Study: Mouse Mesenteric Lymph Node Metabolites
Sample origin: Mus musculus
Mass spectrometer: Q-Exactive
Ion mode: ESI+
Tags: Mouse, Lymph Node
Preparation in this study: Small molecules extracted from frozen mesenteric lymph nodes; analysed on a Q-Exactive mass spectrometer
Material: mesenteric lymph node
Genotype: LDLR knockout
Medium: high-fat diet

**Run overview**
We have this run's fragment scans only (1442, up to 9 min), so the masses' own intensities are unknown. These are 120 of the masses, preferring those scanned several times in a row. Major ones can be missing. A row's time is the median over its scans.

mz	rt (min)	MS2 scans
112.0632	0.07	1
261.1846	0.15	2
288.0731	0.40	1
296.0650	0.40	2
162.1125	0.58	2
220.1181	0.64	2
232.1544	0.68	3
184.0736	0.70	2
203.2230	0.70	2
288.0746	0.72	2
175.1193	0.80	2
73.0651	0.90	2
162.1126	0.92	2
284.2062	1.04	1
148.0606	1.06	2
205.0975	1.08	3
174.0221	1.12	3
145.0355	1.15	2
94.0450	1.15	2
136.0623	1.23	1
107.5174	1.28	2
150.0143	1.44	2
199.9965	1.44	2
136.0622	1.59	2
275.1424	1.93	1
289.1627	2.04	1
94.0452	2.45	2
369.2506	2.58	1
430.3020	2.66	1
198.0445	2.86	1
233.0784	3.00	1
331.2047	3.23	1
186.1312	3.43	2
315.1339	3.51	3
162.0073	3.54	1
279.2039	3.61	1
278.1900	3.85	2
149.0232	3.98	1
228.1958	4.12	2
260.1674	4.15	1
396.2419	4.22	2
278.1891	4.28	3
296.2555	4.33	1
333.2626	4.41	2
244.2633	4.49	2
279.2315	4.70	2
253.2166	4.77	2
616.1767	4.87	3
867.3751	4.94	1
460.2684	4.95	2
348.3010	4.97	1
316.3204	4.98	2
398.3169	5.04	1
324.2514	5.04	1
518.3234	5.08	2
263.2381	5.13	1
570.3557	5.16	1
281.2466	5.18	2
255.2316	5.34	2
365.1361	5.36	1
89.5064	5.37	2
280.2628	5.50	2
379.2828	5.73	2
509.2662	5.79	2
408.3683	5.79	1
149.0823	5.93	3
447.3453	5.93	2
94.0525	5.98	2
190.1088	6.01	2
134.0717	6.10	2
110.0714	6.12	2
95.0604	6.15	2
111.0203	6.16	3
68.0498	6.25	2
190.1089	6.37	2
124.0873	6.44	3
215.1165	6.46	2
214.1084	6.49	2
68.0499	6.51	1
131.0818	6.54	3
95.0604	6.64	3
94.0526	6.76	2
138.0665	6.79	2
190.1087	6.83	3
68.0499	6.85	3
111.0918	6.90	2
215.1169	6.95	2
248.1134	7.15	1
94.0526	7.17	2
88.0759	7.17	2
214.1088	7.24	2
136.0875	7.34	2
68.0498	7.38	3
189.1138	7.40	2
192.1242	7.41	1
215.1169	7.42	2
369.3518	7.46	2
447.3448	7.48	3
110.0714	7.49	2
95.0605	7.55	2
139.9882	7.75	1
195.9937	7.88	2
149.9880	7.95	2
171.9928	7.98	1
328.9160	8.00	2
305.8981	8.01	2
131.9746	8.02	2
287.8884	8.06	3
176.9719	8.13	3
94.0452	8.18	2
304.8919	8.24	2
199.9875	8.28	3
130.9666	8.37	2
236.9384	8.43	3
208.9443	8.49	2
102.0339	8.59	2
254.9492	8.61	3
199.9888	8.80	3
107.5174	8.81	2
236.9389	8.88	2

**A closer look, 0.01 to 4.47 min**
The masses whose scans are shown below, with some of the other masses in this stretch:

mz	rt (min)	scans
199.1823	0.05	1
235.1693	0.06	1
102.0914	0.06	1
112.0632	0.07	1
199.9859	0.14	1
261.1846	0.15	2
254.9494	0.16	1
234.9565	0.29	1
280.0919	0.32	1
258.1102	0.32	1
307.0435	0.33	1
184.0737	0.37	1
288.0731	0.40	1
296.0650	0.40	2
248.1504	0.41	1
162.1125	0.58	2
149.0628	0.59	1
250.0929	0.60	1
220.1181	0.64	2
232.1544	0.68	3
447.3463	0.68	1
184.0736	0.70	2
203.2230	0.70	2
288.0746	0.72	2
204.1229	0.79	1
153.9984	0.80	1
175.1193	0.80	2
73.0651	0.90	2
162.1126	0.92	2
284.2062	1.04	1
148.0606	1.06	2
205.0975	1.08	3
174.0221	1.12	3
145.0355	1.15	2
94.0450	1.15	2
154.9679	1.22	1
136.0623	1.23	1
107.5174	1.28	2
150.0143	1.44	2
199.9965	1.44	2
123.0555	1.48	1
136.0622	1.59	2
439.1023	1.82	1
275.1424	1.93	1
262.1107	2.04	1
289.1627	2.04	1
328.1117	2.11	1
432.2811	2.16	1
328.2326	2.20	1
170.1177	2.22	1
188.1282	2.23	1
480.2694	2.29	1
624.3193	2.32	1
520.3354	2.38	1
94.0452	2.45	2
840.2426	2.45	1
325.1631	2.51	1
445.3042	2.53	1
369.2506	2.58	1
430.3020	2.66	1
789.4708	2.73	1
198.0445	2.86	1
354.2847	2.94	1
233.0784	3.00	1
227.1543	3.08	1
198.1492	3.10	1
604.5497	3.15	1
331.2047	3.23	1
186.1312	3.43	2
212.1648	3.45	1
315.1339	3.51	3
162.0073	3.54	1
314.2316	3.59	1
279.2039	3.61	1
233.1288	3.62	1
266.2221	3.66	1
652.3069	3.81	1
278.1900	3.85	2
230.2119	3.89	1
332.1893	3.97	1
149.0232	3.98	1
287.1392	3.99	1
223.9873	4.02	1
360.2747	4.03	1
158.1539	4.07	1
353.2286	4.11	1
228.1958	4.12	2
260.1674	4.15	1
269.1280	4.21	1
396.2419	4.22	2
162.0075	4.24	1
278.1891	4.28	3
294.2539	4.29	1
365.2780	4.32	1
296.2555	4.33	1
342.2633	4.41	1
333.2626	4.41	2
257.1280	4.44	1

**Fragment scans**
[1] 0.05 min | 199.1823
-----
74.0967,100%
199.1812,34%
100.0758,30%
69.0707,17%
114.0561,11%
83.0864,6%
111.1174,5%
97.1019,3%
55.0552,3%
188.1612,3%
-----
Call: Ion C11H23N2O+, likely [M+H]+ of C11H22N2O; structure open. Confidence 0.97.
Chance of each structure for C11H22N2O [M+H]+: 3-cyclohexyl-1,1-diethylurea, CCN(CC)C(=O)NC1CCCCC1, p=0.21; not listed, p=0.79
Assigned peaks: 69.0707 C5H9+; 74.0967 C4H12N+; 83.0864 C6H11+; 100.0758 C5H10NO+ (C6H13N lost); 111.1174 C8H15+ (C3H8N2O lost); 199.1812 precursor

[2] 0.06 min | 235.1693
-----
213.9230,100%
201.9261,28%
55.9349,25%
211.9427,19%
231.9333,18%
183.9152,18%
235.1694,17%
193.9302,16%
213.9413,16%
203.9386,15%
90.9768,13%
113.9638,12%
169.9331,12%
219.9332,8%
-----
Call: Best ion formula, uncertain: C15H23O2+. The call may need more than this one scan. Some main peaks are unassigned, so the spectrum may be mixed.

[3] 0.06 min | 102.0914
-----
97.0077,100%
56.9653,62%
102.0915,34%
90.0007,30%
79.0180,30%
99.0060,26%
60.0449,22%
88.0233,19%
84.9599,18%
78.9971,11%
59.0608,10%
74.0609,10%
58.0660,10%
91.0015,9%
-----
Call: Composition C5H12NO+; not identified further. Some main peaks are unassigned, so the spectrum may be mixed.

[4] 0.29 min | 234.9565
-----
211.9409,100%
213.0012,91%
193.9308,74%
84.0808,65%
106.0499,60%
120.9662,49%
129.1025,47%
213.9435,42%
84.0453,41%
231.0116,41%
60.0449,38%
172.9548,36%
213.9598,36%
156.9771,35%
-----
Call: Formula: undetermined. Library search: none.

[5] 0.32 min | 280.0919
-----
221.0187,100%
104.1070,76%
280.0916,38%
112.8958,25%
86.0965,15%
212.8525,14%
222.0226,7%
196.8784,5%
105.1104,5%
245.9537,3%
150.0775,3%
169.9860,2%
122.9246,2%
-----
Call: C8H20NO6P, seen as [M+Na]+; assigned to Glycero-3-phosphocholine, C[N+](C)(C)CCOP(=O)([O-])OCC(O)CO. Confidence 0.95.
Chance of each structure for C8H20NO6P [M+Na]+: Glycero-3-phosphocholine, C[N+](C)(C)CCOP(=O)([O-])OCC(O)CO, p=0.95; not listed, p=0.05
Assigned peaks: 86.0965 C5H12N+; 104.1070 C5H14NO+ choline; 221.0187 C5H11NaO6P+ (piece *CCOP(=O)([O-])OCC(O)CO); 280.0916 precursor

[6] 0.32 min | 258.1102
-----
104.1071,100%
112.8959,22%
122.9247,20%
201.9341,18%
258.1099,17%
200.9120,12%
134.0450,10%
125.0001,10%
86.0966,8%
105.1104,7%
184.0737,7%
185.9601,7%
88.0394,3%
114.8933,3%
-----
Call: Comes out with scan 5, and together they fit one molecule, C8H20NO6P, as [M+Na]+ there and [M+H]+ here. So this ion is probably C8H21NO6P+.
Assigned peaks: 86.0966 C5H12N+; 104.1071 C5H14NO+; 125.0001 C2H6O4P+; 184.0737 C5H15NO4P+ (C3H6O2 lost); 258.1099 precursor

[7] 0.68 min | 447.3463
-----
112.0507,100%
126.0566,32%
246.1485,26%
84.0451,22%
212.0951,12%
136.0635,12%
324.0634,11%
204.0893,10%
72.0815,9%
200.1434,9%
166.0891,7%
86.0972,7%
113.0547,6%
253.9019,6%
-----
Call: Small ions: 86.0972 C5H12N+, 84.0451 C4H6NO+, 72.0815 C4H10N+. Formula: undetermined. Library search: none.

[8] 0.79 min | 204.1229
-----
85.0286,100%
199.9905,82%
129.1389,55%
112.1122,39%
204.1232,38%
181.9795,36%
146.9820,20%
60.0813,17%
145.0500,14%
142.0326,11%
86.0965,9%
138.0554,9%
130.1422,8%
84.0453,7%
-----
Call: Best ion formula, uncertain: C9H18NO4+. A better scan would help confirm this.

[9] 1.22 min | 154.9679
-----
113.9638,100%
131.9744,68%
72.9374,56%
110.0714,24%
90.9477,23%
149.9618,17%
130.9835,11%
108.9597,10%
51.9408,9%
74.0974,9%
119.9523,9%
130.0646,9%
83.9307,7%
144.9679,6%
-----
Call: Likely inorganic or metal-containing ion. Confidence 0.80.

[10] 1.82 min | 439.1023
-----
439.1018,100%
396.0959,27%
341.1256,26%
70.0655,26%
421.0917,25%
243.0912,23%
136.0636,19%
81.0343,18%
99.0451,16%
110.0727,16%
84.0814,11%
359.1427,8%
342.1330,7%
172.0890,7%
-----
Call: Ion C17H20N4O8P+, likely [M+H]+ of C17H19N4O8P; structure open. Confidence 0.91.
Chance of each structure: Cc1cc2nc3c(O)nc(=O)nc-3n(CC(O)C(O)C3COP(=O)(O)O3)c2cc1C as [M+H]+, p=0.17; flavin mononucleotide, Cc1cc2nc3c(O)nc(=O)nc-3n(CC(O)C(O)C(O)COP(=O)(O)O)c2cc1C as [M+H-H2O]+, p=0.04; not listed, p=0.79
Assigned peaks: 70.0655 C4H8N+; 81.0343 C5H5O+; 84.0814 C5H10N+; 99.0451 C5H7O2+; 243.0912 C10H16N2O3P+; 341.1256 C17H17N4O4+ (H3PO4 lost); 342.1330 C17H18N4O4+•; 396.0959 C16H19N3O7P+ (HNCO lost); 421.0917 C17H18N4O7P+ (H2O lost); 439.1018 precursor

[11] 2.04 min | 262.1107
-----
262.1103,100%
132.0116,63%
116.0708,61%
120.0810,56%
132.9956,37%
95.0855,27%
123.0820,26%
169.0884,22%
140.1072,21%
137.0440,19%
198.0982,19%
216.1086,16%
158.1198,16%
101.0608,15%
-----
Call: Ion C11H20NO4S+, likely [M+H]+ of C11H19NO4S; structure open. Confidence 0.91. Likely class: Carboxylic acids and derivatives.
Chance of each structure for C11H19NO4S [M+H]+: O=C(O)CCCCCCC1NC(C(=O)O)CS1 (in silico), p=0.15; not listed, p=0.85
Assigned peaks: 95.0855 C7H11+; 101.0608 C5H9O2+; 116.0708 C5H10NO2+; 120.0810 C8H10N+; 132.0116 C4H6NO2S+; 132.9956 C4H5O3S+; 140.1072 C8H14NO+; 262.1103 precursor

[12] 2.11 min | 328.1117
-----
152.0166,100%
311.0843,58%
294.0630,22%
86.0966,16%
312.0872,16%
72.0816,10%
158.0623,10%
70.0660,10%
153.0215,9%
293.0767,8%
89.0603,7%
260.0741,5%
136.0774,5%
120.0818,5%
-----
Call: Best ion formula, uncertain: C17H18N3O2S+. Confidence 0.53.
Assigned peaks: 70.0660 C4H8N+; 72.0816 C4H10N+; 86.0966 C5H12N+; 120.0818 C8H10N+; 152.0166 C7H6NOS+; 260.0741 C14H14NO2S+ (C3H4N2 lost); 293.0767 C17H13N2OS+ (H2O + NH3 lost); 311.0843 C17H15N2O2S+ (NH3 lost)

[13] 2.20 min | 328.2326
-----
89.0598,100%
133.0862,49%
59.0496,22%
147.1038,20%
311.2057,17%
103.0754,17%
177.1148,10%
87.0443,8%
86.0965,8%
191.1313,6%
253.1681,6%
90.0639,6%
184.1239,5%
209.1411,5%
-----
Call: Composition C14H34NO7+; not identified further. Confidence 1.00.
Assigned peaks: 59.0496 C3H7O+; 87.0443 C4H7O2+; 89.0598 C4H9O2+; 103.0754 C5H11O2+; 133.0862 C6H13O3+; 177.1148 C11H15NO+•; 311.2057 C14H31O7+ (NH3 lost)

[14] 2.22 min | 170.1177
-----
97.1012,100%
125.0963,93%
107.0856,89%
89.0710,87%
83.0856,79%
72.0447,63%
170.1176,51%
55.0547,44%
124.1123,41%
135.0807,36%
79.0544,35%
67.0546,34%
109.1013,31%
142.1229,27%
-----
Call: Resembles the [M+H-H2O]+ spectrum of Azelaic acid (O=C(O)CCCCCCCC(=O)O, m/z 171.1016); the precursor differs by +HN -O. That gives C9H16NO2+. Probably O replaced by NH (such as acid to amide); the site is not known. The scaffold is a hypothesis.
Assigned peaks: 55.0547 C4H7+; 67.0546 C5H7+; 72.0447 C3H6NO+ (C6H10O lost); 79.0544 C6H7+ (C3H9NO2 lost); 83.0856 C6H11+ (C3H5NO2 lost); 97.1012 C7H13+ (C2H3NO2 lost); 107.0856 C8H11+ (CH5NO2 lost); 124.1123 C8H14N+ (CH2O2 lost); 125.0963 C8H13O+ (CH3NO lost); 135.0807 C9H11O+ (H2O + NH3 lost); 170.1176 precursor

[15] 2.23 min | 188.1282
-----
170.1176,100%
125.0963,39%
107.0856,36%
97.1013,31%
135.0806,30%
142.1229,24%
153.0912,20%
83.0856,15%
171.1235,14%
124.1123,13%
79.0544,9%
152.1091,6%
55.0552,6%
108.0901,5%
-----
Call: Tentatively 9-amino-9-oxononanoic acid, NC(=O)CCCCCCCC(=O)O (C9H17NO3, [M+H]+). Confidence 0.52. Likely class: Fatty Acyls.
Chance of each structure for C9H17NO3 [M+H]+: 9-amino-9-oxononanoic acid, NC(=O)CCCCCCCC(=O)O, p=0.52; 8-amino-7-oxononanoic acid, CC(N)C(=O)CCCCCC(=O)O, p=0.07; 8-amino-2-methyl-8-oxooctanoic acid, CC(CCCCCC(N)=O)C(=O)O, p=0.05; not listed, p=0.36
Assigned peaks: 55.0552 C4H7+; 79.0544 C6H7+; 83.0856 C6H11+; 97.1013 C7H13+ (C2H5NO3 lost); 107.0856 C8H11+; 124.1123 C8H14N+ (CH2O2 + H2O lost); 125.0963 C8H13O+ (CH5NO2 lost); 135.0806 C9H11O+ (2 H2O + NH3 lost); 142.1229 C8H16NO+ (CH2O2 lost); 153.0912 C9H13O2+ (H2O + NH3 lost); 170.1176 C9H16NO2+ (H2O lost)

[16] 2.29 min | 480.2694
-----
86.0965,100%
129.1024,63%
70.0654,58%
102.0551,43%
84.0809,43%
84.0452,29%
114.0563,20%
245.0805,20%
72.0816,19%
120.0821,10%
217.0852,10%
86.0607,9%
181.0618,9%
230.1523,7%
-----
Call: Small ions: 120.0821 C8H10N+, 102.0551 C4H8NO2+, 86.0965 C5H12N+, 86.0607 C4H8NO+, 84.0809 C5H10N+, 84.0452 C4H6NO+, 72.0816 C4H10N+, 70.0654 C4H8N+. Candidate ion formulas, none certain: C24H38N3O7+ 0.10. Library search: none.

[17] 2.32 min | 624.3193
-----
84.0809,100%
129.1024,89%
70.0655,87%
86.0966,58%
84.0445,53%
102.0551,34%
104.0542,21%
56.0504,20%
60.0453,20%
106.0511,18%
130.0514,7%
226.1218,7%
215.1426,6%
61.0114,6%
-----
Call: Small ions: 102.0551 C4H8NO2+, 86.0966 C5H12N+, 84.0809 C5H10N+, 84.0445 C4H6NO+, 70.0655 C4H8N+, 60.0453 C2H6NO+, 56.0504 C3H6N+. Formula: undetermined. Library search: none.

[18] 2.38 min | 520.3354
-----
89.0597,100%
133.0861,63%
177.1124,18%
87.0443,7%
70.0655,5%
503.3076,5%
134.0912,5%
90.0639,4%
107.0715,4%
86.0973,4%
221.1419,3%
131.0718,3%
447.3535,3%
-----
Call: Composition C22H50NO12+; not identified further. Confidence 0.97. Likely class: Organooxygen compounds.
Assigned peaks: 87.0443 C4H7O2+; 89.0597 C4H9O2+; 133.0861 C6H13O3+; 177.1124 C8H17O4+; 503.3076 C22H47O12+ (NH3 lost)

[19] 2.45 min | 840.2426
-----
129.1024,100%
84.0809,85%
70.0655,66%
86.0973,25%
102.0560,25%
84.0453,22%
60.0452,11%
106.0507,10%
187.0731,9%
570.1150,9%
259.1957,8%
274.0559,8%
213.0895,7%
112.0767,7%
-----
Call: Small ions: 112.0767 C6H10NO+, 106.0507 C3H8NO3+, 102.0560 C4H8NO2+, 86.0973 C5H12N+, 84.0809 C5H10N+, 84.0453 C4H6NO+, 70.0655 C4H8N+, 60.0452 C2H6NO+. Formula: undetermined. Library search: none.

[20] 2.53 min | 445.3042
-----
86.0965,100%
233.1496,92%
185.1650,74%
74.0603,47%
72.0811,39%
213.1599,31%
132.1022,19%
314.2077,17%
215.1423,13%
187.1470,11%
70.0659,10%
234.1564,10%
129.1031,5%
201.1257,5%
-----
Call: Ion C21H41N4O6+, likely [M+H]+ of C21H40N4O6; structure open. Confidence 0.99.
Assigned peaks: 70.0659 C4H8N+; 72.0811 C4H10N+; 74.0603 C3H8NO+; 86.0965 C5H12N+; 129.1031 C6H13N2O+; 132.1022 C6H14NO2+; 185.1650 C10H21N2O+; 187.1470 C14H19+; 213.1599 C11H21N2O2+; 215.1423 C15H19O+; 233.1496 C10H21N2O4+; 314.2077 C15H28N3O4+

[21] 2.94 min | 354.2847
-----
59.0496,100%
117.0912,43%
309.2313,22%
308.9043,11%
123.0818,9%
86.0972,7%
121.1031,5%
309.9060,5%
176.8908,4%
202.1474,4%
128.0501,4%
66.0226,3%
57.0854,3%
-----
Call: Best ion formula, uncertain: C17H40NO6+. The call may need more than this one scan. Confidence 0.66.
Assigned peaks: 59.0496 C3H7O+; 117.0912 C6H13O2+

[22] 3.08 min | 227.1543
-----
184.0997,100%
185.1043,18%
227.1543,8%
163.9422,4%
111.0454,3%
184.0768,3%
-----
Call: [M+H]+ of C15H18N2, probably N-Isopropyl-N-phenyl-p-phenylenediamine, CC(C)Nc1ccc(Nc2ccccc2)cc1. Confidence 0.81. Likely class: Organonitrogen compounds. A better scan would help confirm this.
Chance of each structure for C15H18N2 [M+H]+: N-Isopropyl-N-phenyl-p-phenylenediamine, CC(C)Nc1ccc(Nc2ccccc2)cc1, p=0.81; 4-N-phenyl-4-N-propan-2-ylbenzene-1,4-diamine, CC(C)N(c1ccccc1)c1ccc(N)cc1, p=0.06; not listed, p=0.13
Assigned peaks: 184.0997 C12H12N2+•; 227.1543 precursor

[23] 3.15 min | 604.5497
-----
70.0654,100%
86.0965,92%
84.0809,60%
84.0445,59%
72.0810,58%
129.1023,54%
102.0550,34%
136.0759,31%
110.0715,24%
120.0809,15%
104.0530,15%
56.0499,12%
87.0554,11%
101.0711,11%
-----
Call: Small ions: 120.0809 C8H10N+, 102.0550 C4H8NO2+, 101.0711 C4H9N2O+, 87.0554 C3H7N2O+, 86.0965 C5H12N+, 84.0809 C5H10N+, 84.0445 C4H6NO+, 72.0810 C4H10N+, 70.0654 C4H8N+, 56.0499 C3H6N+. Candidate ion formulas, none certain: C35H74NO6+ 0.34. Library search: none.

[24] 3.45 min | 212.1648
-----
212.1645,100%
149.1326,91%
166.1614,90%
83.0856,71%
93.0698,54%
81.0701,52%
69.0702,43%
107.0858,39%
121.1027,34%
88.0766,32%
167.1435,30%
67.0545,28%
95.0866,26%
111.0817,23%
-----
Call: Composition C12H22NO2+; not identified further. Confidence 1.00.
Assigned peaks: 67.0545 C5H7+; 69.0702 C5H9+; 81.0701 C6H9+; 83.0856 C6H11+; 88.0766 C4H10NO+; 93.0698 C7H9+; 95.0866 C7H11+; 107.0858 C8H11+; 111.0817 C7H11O+; 149.1326 C11H17+ (CH5NO2 lost); 167.1435 C11H19O+ (CH3NO lost); 212.1645 precursor

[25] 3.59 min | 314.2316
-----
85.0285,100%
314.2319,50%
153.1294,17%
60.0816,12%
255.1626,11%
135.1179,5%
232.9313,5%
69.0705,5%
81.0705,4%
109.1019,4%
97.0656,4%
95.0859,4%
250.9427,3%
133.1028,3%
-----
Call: Composition C17H32NO4+; not identified further. Confidence 1.00. Likely class: Fatty Acyls.
Assigned peaks: 60.0816 C3H10N+; 69.0705 C5H9+; 81.0705 C6H9+; 85.0285 C4H5O2+; 109.1019 C8H13+; 135.1179 C10H15+; 314.2319 precursor

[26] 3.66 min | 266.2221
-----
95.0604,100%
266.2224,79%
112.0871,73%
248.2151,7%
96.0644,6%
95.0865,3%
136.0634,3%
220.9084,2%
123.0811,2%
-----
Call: Ion C15H28N3O+, likely [M+H]+ of C15H27N3O; structure open. Confidence 1.00.
Assigned peaks: 95.0604 C5H7N2+; 112.0871 C5H10N3+; 266.2224 precursor

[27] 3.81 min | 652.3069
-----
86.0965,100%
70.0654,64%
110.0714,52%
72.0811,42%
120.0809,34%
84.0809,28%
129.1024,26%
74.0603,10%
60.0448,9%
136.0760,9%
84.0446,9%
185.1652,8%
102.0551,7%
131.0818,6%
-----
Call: Small ions: 120.0809 C8H10N+, 102.0551 C4H8NO2+, 86.0965 C5H12N+, 84.0809 C5H10N+, 84.0446 C4H6NO+, 74.0603 C3H8NO+, 72.0811 C4H10N+, 70.0654 C4H8N+, 60.0448 C2H6NO+. Formula: undetermined. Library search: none.

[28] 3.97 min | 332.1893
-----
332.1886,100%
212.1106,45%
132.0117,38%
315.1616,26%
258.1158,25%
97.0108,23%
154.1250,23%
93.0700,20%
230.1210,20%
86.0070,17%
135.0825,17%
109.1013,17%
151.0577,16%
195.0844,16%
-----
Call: Ion C16H30NO4S+, likely [M+H]+ of C16H29NO4S; structure open. Confidence 0.83. Likely class: Carboxylic acids and derivatives.
Chance of each structure for C16H29NO4S [M+H]+: CCCCOC(=O)CCCCCCCC1NC(C(=O)O)CS1 (in silico), p=0.15; not listed, p=0.85
Assigned peaks: 86.0070 C3H4NS+; 93.0700 C7H9+; 97.0108 C5H5S+; 109.1013 C8H13+; 132.0117 C4H6NO2S+; 151.0577 C9H11S+; 212.1106 C11H18NOS+; 230.1210 C11H20NO2S+; 258.1158 C12H20NO3S+ (C4H10O lost); 315.1616 C16H27O4S+ (NH3 lost); 332.1886 precursor

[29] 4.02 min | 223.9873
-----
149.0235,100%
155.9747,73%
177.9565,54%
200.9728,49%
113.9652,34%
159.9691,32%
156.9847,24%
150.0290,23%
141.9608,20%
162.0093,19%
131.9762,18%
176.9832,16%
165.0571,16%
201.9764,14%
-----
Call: Likely inorganic or metal-containing ion. Confidence 0.80.

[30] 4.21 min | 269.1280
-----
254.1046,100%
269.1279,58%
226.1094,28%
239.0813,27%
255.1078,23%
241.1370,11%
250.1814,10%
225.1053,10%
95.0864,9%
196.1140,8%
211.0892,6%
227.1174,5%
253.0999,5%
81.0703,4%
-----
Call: Ion C16H17N2O2+, likely [M+H]+ of C16H16N2O2; structure open. Confidence 0.91.
Chance of each structure for C16H16N2O2 [M+H]+: C=C1C=C(C)c2cc3c(C)cc(O)nc3c(O)c2N1C, p=0.15; CC1=CC(C)N2C(=O)C3=C4C(C)=CC(C)N4C(=O)C3=C12, p=0.08; CC1=C(C)CC2=C(C1)C(=O)c1nc(C)c(C)nc1C2=O, p=0.08; CC1(C)C(=O)Nc2cc3c4c([nH]c3cc21)C(=O)CCC4 (in silico), p=0.03; not listed, p=0.66
Assigned peaks: 81.0703 C6H9+; 95.0864 C7H11+; 226.1094 C14H14N2O+•; 227.1174 C14H15N2O+ (C2H2O lost); 239.0813 C14H11N2O2+ (C2H6 lost); 254.1046 C15H14N2O2+•; 269.1279 precursor

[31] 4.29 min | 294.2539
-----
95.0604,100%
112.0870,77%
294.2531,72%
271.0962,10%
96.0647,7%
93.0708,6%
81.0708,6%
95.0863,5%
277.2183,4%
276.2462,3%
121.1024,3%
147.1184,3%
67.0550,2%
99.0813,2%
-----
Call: Ion C17H32N3O+, likely [M+H]+ of C17H31N3O; structure open. Confidence 0.96. Likely class: Fatty Acyls.
Assigned peaks: 81.0708 C6H9+; 93.0708 C7H9+; 95.0604 C5H7N2+; 95.0863 C7H11+; 112.0870 C5H10N3+; 294.2531 precursor

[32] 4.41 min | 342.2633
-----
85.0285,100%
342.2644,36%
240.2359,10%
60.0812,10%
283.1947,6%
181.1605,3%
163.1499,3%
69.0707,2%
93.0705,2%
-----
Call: [M]+ of C19H36NO4. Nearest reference: CAR 12:1; the fit is partial. The chain is known only by its carbons and double bonds. Compound class: acylcarnitine.
Assigned peaks: 60.0812 C3H10N+; 85.0285 C4H5O2+; 93.0705 C7H9+; 342.2644 precursor

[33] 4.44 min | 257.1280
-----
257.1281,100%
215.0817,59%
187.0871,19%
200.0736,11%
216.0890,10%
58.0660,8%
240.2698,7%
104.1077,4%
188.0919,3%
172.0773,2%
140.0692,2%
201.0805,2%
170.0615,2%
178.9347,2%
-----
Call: Level 2: IPPD-Q | C15H16N2O2 | [M+H]+ | CC(C)NC1=CC(=O)C(Nc2ccccc2)=CC1=O.
Assigned peaks: 58.0660 C3H8N+; 187.0871 C11H11N2O+ (C4H6O lost); 215.0817 C12H11N2O2+ (C3H6 lost); 216.0890 C12H12N2O2+•; 257.1281 precursor

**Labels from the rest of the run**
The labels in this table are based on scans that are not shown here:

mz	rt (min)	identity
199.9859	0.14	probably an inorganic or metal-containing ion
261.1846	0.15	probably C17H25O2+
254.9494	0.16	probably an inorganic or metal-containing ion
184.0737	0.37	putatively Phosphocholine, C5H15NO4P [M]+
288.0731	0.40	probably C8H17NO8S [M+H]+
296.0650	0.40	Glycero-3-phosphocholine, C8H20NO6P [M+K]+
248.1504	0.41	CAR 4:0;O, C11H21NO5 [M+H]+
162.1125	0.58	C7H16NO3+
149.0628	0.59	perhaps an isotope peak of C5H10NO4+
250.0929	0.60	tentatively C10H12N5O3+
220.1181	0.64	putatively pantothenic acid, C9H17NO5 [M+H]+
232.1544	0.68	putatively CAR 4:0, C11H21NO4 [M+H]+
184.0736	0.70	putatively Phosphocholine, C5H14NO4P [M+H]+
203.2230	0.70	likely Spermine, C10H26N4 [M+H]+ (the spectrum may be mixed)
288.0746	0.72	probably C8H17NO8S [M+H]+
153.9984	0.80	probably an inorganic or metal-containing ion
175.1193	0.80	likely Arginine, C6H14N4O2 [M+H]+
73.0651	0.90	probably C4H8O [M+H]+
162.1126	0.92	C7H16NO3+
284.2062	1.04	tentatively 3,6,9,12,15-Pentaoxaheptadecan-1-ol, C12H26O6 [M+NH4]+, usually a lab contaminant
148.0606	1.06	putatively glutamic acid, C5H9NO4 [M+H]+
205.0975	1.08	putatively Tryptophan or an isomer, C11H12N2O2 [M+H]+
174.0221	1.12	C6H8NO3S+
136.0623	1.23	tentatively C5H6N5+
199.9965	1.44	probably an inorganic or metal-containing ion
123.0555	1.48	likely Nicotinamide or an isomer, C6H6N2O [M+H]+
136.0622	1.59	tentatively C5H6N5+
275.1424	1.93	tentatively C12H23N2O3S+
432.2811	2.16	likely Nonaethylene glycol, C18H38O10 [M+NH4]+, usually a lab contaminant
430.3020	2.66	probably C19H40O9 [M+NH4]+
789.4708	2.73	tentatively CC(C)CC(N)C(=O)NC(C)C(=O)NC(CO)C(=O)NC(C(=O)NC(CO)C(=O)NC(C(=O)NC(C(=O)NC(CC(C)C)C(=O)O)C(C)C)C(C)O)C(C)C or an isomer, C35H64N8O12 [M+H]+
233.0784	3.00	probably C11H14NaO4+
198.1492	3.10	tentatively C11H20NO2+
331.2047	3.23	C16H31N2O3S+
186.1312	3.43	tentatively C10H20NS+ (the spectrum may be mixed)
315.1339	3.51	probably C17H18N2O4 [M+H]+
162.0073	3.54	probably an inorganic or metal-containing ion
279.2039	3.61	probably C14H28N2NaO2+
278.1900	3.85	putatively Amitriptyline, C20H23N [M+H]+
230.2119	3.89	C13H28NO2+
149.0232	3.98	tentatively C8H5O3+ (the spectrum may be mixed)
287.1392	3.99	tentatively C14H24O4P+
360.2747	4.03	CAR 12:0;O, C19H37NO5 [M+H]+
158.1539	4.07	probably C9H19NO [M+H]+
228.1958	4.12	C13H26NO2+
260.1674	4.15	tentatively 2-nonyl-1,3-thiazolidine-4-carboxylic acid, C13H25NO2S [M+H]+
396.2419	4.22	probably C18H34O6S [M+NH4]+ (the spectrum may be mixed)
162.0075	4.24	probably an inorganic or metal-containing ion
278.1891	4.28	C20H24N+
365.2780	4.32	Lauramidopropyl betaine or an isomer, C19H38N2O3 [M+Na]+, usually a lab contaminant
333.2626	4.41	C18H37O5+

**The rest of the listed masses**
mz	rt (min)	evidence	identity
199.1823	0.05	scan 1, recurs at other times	probably C11H22N2O [M+H]+ (perhaps background, or a peak's tail)
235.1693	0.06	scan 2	tentatively C15H23O2+ (the spectrum may be mixed)
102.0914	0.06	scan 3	probably C5H12NO+ (the spectrum may be mixed)
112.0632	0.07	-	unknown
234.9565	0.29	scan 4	unknown
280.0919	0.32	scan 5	Glycero-3-phosphocholine, C8H20NO6P [M+Na]+
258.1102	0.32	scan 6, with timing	probably [M+H]+ of the molecule that gives 280.0919 (Glycero-3-phosphocholine)
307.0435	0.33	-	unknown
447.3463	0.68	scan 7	unknown
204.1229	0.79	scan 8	tentatively C9H18NO4+
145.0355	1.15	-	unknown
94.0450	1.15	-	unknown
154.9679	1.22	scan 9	probably an inorganic or metal-containing ion
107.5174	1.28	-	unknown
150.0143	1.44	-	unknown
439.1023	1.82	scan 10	probably C17H19N4O8P [M+H]+
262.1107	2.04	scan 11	probably C11H19NO4S [M+H]+
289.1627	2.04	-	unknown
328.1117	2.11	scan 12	tentatively C17H18N3O2S+
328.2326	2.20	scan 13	C14H34NO7+
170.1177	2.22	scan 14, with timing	probably [M+H-H2O]+ of the molecule that gives 188.1282 (tentatively 9-amino-9-oxononanoic acid)
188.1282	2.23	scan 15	tentatively 9-amino-9-oxononanoic acid, C9H17NO3 [M+H]+
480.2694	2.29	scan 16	unknown
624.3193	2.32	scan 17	unknown
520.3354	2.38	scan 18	C22H50NO12+
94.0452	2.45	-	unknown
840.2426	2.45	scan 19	unknown
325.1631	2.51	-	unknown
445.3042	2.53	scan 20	probably C21H40N4O6 [M+H]+
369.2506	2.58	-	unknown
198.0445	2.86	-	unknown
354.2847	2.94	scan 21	tentatively C17H40NO6+
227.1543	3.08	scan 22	likely N-Isopropyl-N-phenyl-p-phenylenediamine, C15H18N2 [M+H]+, usually a lab contaminant
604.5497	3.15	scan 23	unknown
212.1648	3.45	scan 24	C12H22NO2+
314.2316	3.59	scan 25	C17H32NO4+
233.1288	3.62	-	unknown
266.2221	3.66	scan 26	probably C15H27N3O [M+H]+
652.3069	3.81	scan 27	unknown
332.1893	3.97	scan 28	probably C16H29NO4S [M+H]+
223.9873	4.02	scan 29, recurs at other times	probably an inorganic or metal-containing ion (perhaps background, or a peak's tail)
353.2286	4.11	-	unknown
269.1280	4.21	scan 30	probably C16H16N2O2 [M+H]+
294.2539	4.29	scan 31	probably C17H31N3O [M+H]+
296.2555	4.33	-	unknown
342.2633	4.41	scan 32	tentatively CAR 12:1 or an isomer, C19H36NO4 [M]+
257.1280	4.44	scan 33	putatively IPPD-Q, C15H16N2O2 [M+H]+, usually a lab contaminant

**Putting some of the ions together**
- At 0.32 min, 2 masses probably come from one molecule, Glycero-3-phosphocholine (C8H20NO6P): 280.0919 [M+Na]+ and 258.1102 [M+H]+.
- At 2.23 min, 2 masses probably come from one molecule, tentatively 9-amino-9-oxononanoic acid (C9H17NO3): 188.1282 [M+H]+ and 170.1177 [M+H-H2O]+.